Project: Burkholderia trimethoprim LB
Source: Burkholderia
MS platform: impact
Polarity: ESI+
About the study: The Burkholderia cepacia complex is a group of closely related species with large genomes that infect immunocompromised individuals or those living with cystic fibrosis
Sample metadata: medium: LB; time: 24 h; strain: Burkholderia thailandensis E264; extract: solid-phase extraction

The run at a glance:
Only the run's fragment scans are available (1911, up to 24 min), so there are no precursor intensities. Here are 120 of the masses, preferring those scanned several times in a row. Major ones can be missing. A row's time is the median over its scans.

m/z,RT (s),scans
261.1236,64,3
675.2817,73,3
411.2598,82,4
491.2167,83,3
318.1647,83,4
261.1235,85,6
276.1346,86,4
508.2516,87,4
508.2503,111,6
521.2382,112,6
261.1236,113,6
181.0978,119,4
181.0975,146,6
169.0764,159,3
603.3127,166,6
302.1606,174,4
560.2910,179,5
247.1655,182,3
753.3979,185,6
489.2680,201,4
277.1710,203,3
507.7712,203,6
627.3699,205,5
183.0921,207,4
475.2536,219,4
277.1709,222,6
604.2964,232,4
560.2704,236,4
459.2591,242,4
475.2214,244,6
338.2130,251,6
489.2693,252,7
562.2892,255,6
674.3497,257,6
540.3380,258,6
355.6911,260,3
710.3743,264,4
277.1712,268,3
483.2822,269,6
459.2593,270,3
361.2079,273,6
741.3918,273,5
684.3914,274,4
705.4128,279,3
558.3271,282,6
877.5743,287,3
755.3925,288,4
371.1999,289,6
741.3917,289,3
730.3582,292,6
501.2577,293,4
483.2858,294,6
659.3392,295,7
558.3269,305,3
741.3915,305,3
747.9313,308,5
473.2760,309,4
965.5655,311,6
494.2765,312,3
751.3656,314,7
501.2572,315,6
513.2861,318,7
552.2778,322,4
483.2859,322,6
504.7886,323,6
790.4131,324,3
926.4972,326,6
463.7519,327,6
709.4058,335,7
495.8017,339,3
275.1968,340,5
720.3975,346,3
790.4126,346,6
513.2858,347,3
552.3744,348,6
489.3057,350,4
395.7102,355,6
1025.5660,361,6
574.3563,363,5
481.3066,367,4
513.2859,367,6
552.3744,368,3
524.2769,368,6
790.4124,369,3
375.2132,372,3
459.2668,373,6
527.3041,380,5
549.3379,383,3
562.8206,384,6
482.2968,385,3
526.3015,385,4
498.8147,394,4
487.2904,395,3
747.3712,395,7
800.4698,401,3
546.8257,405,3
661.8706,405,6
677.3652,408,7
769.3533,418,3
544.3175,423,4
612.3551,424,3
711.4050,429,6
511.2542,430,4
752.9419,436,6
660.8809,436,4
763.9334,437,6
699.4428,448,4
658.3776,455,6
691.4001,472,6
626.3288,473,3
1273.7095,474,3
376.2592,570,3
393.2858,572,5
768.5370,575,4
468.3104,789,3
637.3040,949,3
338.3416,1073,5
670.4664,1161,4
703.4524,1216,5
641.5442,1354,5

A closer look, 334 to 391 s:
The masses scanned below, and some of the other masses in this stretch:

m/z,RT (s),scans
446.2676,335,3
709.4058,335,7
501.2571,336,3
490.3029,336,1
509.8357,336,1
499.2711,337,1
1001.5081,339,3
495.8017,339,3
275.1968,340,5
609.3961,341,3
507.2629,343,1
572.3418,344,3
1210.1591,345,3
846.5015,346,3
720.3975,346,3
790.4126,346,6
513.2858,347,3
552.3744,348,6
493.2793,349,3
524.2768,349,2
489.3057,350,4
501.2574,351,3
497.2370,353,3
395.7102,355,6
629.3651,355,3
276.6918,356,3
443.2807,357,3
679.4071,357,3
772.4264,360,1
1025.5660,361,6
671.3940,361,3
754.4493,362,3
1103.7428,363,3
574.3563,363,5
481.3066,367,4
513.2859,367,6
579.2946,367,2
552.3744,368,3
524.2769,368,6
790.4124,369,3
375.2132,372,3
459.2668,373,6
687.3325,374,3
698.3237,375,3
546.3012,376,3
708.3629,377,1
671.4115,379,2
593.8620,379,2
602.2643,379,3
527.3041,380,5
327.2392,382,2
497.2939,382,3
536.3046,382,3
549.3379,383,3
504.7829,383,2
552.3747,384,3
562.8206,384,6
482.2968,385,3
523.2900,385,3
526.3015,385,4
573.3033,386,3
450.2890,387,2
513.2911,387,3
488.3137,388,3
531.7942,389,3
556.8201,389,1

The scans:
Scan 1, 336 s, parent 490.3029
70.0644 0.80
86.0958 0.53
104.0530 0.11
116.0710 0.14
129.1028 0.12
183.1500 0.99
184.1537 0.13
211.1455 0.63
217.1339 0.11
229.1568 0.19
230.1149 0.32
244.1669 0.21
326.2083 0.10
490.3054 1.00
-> Ion formula probably C25H40N5O5+. This ion alone may not settle the call. (p = 0.64).
Peaks: m/z 70.0644 C4H8N+ | m/z 86.0958 C5H12N+ | m/z 116.0710 C5H10NO2+ | m/z 129.1028 C6H13N2O+ | m/z 211.1455 C11H19N2O2+ | m/z 217.1339 C13H17N2O+ | m/z 230.1149 C9H16N3O4+ | m/z 244.1669 C11H22N3O3+ | m/z 326.2083 C16H28N3O4+ | m/z 490.3054 C25H40N5O5+ precursor

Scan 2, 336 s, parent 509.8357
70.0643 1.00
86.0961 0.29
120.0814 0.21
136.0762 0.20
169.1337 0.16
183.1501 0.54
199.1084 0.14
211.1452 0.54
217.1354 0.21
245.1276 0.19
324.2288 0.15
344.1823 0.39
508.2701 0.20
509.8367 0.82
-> Small ions: 86.0961 C5H12N+, 70.0643 C4H8N+. Often a marker: 86.0961 (leucine or isoleucine immonium), 70.0643 (proline immonium); isomers are possible.

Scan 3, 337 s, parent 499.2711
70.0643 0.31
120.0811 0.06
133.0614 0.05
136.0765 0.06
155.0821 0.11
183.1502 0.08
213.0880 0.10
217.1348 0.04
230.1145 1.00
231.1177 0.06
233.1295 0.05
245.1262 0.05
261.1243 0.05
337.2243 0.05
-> Small ions: 136.0765 C8H10NO+, 70.0643 C4H8N+. Often a marker: 70.0643 (proline immonium); isomers are possible.

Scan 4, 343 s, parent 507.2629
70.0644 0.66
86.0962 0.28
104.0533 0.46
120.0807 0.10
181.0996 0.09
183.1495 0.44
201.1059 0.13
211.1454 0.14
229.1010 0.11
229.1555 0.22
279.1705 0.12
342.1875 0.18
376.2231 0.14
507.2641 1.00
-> Ion C25H39N4O5S+, likely [M+H]+ of C25H38N4O5S; structure open. (p = 0.72).
Peaks: m/z 70.0644 C4H8N+ | m/z 86.0962 C5H12N+ | m/z 104.0533 C4H10NS+ | m/z 201.1059 C9H17N2OS+ | m/z 211.1454 C11H19N2O2+ | m/z 279.1705 C15H23N2O3+ | m/z 376.2231 C20H30N3O4+ | m/z 507.2641 C25H39N4O5S+ precursor
Candidates for C25H38N4O5S [M+H]+, with the chance of each: CCC(C)C(NC(=O)C1CCCN1C(=O)C(N)CCSC)C(=O)NC(Cc1ccccc1)C(=O)O (in silico) 0.15 | something else 0.85

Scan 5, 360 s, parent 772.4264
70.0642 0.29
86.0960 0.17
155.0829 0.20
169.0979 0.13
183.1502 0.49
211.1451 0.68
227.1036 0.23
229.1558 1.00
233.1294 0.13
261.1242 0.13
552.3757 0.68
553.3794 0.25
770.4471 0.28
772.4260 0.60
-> Small ions: 86.0960 C5H12N+. Often a marker: 86.0960 (leucine or isoleucine immonium); isomers are possible.

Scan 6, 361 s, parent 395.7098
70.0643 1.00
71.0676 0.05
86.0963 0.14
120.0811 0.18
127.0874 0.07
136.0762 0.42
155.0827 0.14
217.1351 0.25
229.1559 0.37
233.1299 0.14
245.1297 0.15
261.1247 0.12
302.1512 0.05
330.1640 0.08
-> Small ions: 136.0762 C8H10NO+, 127.0874 C6H11N2O+, 86.0963 C5H12N+, 70.0643 C4H8N+. Often a marker: 136.0762 (tyrosine immonium), 70.0643 (proline immonium); isomers are possible.

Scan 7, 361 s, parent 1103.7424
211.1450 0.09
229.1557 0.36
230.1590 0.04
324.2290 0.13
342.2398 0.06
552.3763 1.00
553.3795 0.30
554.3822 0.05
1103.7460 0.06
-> Composition C56H99N10O12+; not identified further. Much of the strong signal is not assigned to this ion.

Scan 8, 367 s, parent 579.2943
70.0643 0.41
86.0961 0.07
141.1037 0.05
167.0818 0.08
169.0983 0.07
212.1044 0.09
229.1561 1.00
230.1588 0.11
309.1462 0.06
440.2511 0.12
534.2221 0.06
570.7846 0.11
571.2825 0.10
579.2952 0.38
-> Small ions: 86.0961 C5H12N+, 70.0643 C4H8N+. Often a marker: 70.0643 (proline immonium); isomers are possible.

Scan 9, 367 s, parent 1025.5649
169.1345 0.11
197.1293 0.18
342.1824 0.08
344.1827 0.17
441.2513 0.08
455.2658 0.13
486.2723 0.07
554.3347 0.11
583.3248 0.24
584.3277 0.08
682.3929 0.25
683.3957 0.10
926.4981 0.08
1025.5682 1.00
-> Ion formula probably C50H77N10O13+. (p = 0.52).
Peaks: m/z 169.1345 C9H17N2O+ | m/z 197.1293 C10H17N2O2+ | m/z 342.1824 C19H24N3O3+ | m/z 926.4981 C45H68N9O12+ (C5H9NO lost) | m/z 1025.5682 C50H77N10O13+ precursor

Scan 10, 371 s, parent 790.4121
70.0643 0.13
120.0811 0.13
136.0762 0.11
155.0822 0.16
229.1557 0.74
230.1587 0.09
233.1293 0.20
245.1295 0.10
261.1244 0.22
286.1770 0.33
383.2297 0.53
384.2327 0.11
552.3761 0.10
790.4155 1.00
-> [M+H]+ of C41H55N7O9; probably CCC(C)C(NC(=O)C1CCCN1C(=O)CNC(=O)C1CCCN1C(=O)C(Cc1ccccc1)NC(=O)C1CCCN1C(=O)C(N)Cc1ccc(O)cc1)C(=O)O or a near isomer. (p = 0.73).
Peaks: m/z 70.0643 C4H8N+ | m/z 136.0762 C8H10NO+ | m/z 155.0822 C7H11N2O2+ | m/z 233.1293 C13H17N2O2+ | m/z 245.1295 C14H17N2O2+ | m/z 261.1244 C14H17N2O3+ | m/z 790.4155 C41H56N7O9+ precursor

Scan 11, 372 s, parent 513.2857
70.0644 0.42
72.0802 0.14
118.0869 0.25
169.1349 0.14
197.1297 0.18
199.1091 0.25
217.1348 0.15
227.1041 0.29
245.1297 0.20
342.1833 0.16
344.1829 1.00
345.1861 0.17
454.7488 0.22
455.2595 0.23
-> Small ions: 169.1349 C9H17N2O+, 118.0869 C5H12NO2+, 72.0802 C4H10N+, 70.0644 C4H8N+. Often a marker: 70.0644 (proline immonium); isomers are possible.

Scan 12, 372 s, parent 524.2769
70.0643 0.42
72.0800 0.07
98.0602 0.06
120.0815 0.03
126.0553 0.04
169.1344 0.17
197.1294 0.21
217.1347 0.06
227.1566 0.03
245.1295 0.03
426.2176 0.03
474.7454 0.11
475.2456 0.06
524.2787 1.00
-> Small ions: 169.1344 C9H17N2O+, 72.0800 C4H10N+, 70.0643 C4H8N+. Often a marker: 70.0643 (proline immonium); isomers are possible.

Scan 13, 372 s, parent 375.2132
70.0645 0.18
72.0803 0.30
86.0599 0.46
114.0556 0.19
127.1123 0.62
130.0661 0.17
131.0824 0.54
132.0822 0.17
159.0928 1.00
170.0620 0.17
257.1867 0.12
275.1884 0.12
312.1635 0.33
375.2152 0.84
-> Small ions: 130.0661 C9H8N+, 127.1123 C8H15O+, 114.0556 C5H8NO2+, 86.0599 C4H8NO+, 72.0803 C4H10N+, 70.0645 C4H8N+. Often a marker: 130.0661 (indole methylene), 70.0645 (proline immonium); isomers are possible. Tentative formulas, best first: C17H31N2O7+, score 0.27.

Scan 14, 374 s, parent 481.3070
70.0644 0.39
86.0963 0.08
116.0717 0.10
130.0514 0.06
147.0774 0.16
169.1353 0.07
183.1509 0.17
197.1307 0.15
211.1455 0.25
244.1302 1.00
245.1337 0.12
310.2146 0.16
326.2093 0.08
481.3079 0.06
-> Small ions: 116.0717 C5H10NO2+, 86.0963 C5H12N+, 70.0644 C4H8N+. Often a marker: 70.0644 (proline immonium); isomers are possible.

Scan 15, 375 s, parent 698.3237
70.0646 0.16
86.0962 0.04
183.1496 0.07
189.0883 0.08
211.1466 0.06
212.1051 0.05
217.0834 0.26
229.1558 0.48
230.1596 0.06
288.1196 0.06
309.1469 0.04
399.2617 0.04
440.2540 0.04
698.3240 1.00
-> Small ions: 86.0962 C5H12N+, 70.0646 C4H8N+. Often a marker: 70.0646 (proline immonium); isomers are possible.

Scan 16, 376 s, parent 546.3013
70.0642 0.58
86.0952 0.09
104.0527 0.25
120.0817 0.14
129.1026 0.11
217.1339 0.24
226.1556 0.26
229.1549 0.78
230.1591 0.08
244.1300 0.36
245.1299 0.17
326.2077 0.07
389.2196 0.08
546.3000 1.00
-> No annotation.

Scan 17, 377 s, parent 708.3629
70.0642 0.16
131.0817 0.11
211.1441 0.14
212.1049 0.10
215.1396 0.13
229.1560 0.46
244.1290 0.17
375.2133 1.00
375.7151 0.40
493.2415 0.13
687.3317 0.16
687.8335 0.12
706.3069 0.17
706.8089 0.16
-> Small ions: 131.0817 C5H11N2O2+.

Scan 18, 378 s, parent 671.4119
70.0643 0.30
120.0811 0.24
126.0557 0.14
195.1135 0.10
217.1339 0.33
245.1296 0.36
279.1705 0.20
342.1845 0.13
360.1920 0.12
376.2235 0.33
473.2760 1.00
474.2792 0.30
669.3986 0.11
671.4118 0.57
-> Tentatively CC(C)CC(NC(=O)C(Cc1ccccc1)NC(=O)C1CCCN1C(=O)C1CCCN1C(=O)C(NC(=O)C(N)C(C)C)C(C)C)C(=O)O or a related isomer (C35H54N6O7, [M+H]+). (p = 0.56). Class: Polypeptides.
Peaks: m/z 70.0643 C4H8N+ | m/z 126.0557 C6H8NO2+ | m/z 195.1135 C10H15N2O2+ | m/z 217.1339 C13H17N2O+ | m/z 245.1296 C14H17N2O2+ | m/z 279.1705 C15H23N2O3+ | m/z 360.1920 C19H26N3O4+ | m/z 376.2235 C20H30N3O4+ | m/z 473.2760 C25H37N4O5+ | m/z 671.4118 C35H55N6O7+ precursor

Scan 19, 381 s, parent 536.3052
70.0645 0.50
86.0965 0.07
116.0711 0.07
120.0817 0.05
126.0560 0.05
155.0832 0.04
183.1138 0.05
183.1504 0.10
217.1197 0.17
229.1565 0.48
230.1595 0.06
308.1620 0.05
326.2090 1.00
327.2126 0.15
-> Ion formula probably C26H42N5O7+. (p = 0.66).
Peaks: m/z 70.0645 C4H8N+ | m/z 86.0965 C5H12N+ | m/z 116.0711 C5H10NO2+ | m/z 126.0560 C6H8NO2+ | m/z 183.1138 C9H15N2O2+ | m/z 217.1197 C9H17N2O4+ | m/z 308.1620 C15H22N3O4+ | m/z 326.2090 C16H28N3O4+

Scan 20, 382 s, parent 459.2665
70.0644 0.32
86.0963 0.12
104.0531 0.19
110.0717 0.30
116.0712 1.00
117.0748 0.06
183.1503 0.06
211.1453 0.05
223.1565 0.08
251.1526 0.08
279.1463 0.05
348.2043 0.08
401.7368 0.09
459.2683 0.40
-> Small ions: 116.0712 C5H10NO2+, 86.0963 C5H12N+, 70.0644 C4H8N+. Often a marker: 70.0644 (proline immonium); isomers are possible.

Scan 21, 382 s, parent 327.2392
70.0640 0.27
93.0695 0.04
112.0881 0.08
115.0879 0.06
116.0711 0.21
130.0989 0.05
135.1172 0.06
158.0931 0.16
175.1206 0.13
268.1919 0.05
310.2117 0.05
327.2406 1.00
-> Ion C16H31N4O3+, likely [M+H]+ of C16H30N4O3; structure open. (p = 0.98). Class: Carboxylic acids and derivatives.
Peaks: m/z 93.0695 C7H9+ | m/z 112.0881 C5H10N3+ | m/z 115.0879 C5H11N2O+ | m/z 116.0711 C5H10NO2+ | m/z 135.1172 C10H15+ | m/z 158.0931 C6H12N3O2+ | m/z 268.1919 C15H26NO3+ (CH5N3 lost) | m/z 310.2117 C16H28N3O3+ (NH3 lost) | m/z 327.2406 C16H31N4O3+ precursor

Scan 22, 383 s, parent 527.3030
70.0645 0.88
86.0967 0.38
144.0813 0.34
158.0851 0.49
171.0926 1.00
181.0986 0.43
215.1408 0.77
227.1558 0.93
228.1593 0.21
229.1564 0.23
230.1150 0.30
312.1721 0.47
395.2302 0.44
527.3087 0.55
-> Small ions: 144.0813 C10H10N+, 86.0967 C5H12N+, 70.0645 C4H8N+. Often a marker: 86.0967 (leucine or isoleucine immonium), 70.0645 (proline immonium); isomers are possible.

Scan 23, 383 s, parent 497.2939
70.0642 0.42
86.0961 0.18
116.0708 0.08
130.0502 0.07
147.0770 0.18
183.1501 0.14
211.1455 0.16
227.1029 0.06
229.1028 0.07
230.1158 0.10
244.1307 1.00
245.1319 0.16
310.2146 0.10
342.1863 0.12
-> Small ions: 130.0502 C5H8NO3+, 116.0708 C5H10NO2+, 86.0961 C5H12N+. Often a marker: 86.0961 (leucine or isoleucine immonium); isomers are possible.

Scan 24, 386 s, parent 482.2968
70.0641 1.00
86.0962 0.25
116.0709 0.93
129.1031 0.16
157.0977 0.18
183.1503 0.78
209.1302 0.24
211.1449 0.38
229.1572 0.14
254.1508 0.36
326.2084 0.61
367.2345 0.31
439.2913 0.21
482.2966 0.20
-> Ion C23H40N5O6+, likely [M+H]+ of C23H39N5O6; structure open. (p = 1.00). Class: Polypeptides.
Peaks: m/z 86.0962 C5H12N+ | m/z 116.0709 C5H10NO2+ | m/z 129.1031 C6H13N2O+ | m/z 157.0977 C7H13N2O2+ | m/z 209.1302 C11H17N2O2+ | m/z 211.1449 C11H19N2O2+ | m/z 254.1508 C12H20N3O3+ | m/z 326.2084 C16H28N3O4+ | m/z 367.2345 C18H31N4O4+ | m/z 439.2913 C22H39N4O5+ (HNCO lost) | m/z 482.2966 C23H40N5O6+ precursor

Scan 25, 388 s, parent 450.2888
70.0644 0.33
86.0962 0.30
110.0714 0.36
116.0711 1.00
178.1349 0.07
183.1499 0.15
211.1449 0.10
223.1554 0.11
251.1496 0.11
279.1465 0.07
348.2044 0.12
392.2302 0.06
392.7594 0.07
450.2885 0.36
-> Small ions: 116.0711 C5H10NO2+, 86.0962 C5H12N+, 70.0644 C4H8N+. Often a marker: 86.0962 (leucine or isoleucine immonium), 70.0644 (proline immonium); isomers are possible.

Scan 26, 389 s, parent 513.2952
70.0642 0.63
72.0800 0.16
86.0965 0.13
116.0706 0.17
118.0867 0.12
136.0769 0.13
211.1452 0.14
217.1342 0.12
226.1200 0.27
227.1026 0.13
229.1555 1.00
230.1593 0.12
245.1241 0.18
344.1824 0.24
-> Small ions: 136.0769 C8H10NO+, 118.0867 C5H12NO2+, 116.0706 C5H10NO2+, 86.0965 C5H12N+, 72.0800 C4H10N+, 70.0642 C4H8N+. Often a marker: 70.0642 (proline immonium); isomers are possible.

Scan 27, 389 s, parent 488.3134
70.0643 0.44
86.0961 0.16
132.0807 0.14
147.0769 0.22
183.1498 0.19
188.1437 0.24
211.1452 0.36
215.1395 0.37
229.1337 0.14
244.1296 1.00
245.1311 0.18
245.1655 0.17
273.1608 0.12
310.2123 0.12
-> Ion formula probably C23H48NNaO6P+. The call may need more than this one scan.

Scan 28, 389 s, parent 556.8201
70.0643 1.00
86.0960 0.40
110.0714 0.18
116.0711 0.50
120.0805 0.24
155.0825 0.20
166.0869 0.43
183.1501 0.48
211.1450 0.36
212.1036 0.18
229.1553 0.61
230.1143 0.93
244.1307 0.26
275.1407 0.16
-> Small ions: 116.0711 C5H10NO2+, 86.0960 C5H12N+, 70.0643 C4H8N+. Often a marker: 86.0960 (leucine or isoleucine immonium), 70.0643 (proline immonium); isomers are possible.

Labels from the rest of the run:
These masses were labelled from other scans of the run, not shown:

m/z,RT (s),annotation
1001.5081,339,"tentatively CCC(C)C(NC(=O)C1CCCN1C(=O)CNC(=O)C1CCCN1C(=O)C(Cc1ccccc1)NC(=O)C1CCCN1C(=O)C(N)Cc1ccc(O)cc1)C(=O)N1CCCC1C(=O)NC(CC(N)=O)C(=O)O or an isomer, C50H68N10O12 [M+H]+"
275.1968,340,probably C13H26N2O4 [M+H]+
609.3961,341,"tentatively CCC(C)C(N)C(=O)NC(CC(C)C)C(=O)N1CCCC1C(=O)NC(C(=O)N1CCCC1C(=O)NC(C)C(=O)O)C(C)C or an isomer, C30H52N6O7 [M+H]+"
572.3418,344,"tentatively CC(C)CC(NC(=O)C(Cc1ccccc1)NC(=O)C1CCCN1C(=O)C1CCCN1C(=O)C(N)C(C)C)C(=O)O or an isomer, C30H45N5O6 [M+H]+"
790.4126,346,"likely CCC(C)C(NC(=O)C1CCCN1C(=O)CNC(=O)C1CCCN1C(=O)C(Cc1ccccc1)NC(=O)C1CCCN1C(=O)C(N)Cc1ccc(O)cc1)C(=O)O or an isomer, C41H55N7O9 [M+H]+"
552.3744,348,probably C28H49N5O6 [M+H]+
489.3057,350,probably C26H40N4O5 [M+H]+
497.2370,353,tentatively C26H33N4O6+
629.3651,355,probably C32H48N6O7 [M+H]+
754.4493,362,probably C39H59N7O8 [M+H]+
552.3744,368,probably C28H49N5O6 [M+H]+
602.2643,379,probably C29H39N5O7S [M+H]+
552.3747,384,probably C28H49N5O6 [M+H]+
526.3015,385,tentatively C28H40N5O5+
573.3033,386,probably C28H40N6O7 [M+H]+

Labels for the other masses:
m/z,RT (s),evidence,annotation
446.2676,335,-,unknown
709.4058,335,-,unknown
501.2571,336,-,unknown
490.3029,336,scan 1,tentatively C25H40N5O5+
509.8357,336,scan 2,unknown
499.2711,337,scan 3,unknown
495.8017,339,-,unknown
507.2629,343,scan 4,probably C25H38N4O5S [M+H]+
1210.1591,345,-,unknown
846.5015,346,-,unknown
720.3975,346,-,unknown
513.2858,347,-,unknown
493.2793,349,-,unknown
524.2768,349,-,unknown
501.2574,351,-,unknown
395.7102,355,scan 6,unknown
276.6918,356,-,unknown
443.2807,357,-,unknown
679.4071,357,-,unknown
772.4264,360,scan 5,unknown
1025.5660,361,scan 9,tentatively C50H77N10O13+
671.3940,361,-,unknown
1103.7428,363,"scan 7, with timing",probably [2M+H]+ of the molecule that gives 552.3744 (C28H49N5O6)
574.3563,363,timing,probably [M+Na]+ of the molecule that gives 552.3744 (C28H49N5O6)
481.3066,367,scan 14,unknown
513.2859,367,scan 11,unknown
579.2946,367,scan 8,unknown
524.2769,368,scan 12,unknown
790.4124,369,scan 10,"likely CCC(C)C(NC(=O)C1CCCN1C(=O)CNC(=O)C1CCCN1C(=O)C(Cc1ccccc1)NC(=O)C1CCCN1C(=O)C(N)Cc1ccc(O)cc1)C(=O)O or an isomer, C41H55N7O9 [M+H]+"
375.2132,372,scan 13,unknown
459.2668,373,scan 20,unknown
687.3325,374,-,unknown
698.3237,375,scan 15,unknown
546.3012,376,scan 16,unknown
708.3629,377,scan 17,unknown
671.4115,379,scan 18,"tentatively CC(C)CC(NC(=O)C(Cc1ccccc1)NC(=O)C1CCCN1C(=O)C1CCCN1C(=O)C(NC(=O)C(N)C(C)C)C(C)C)C(=O)O or an isomer, C35H54N6O7 [M+H]+"
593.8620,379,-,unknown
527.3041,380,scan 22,unknown
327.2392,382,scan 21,probably C16H30N4O3 [M+H]+
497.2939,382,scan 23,unknown
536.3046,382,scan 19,tentatively C26H42N5O7+
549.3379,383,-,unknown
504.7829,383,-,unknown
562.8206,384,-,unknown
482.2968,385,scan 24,probably C23H39N5O6 [M+H]+
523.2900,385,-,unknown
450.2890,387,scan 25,unknown
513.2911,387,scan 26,unknown
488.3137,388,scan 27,tentatively C23H48NNaO6P+
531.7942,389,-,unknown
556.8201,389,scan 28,unknown

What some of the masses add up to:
- At 368 s, 3 masses probably come from one molecule, C28H49N5O6: 552.3744 [M+H]+, 574.3563 [M+Na]+ and 1103.7428 [2M+H]+.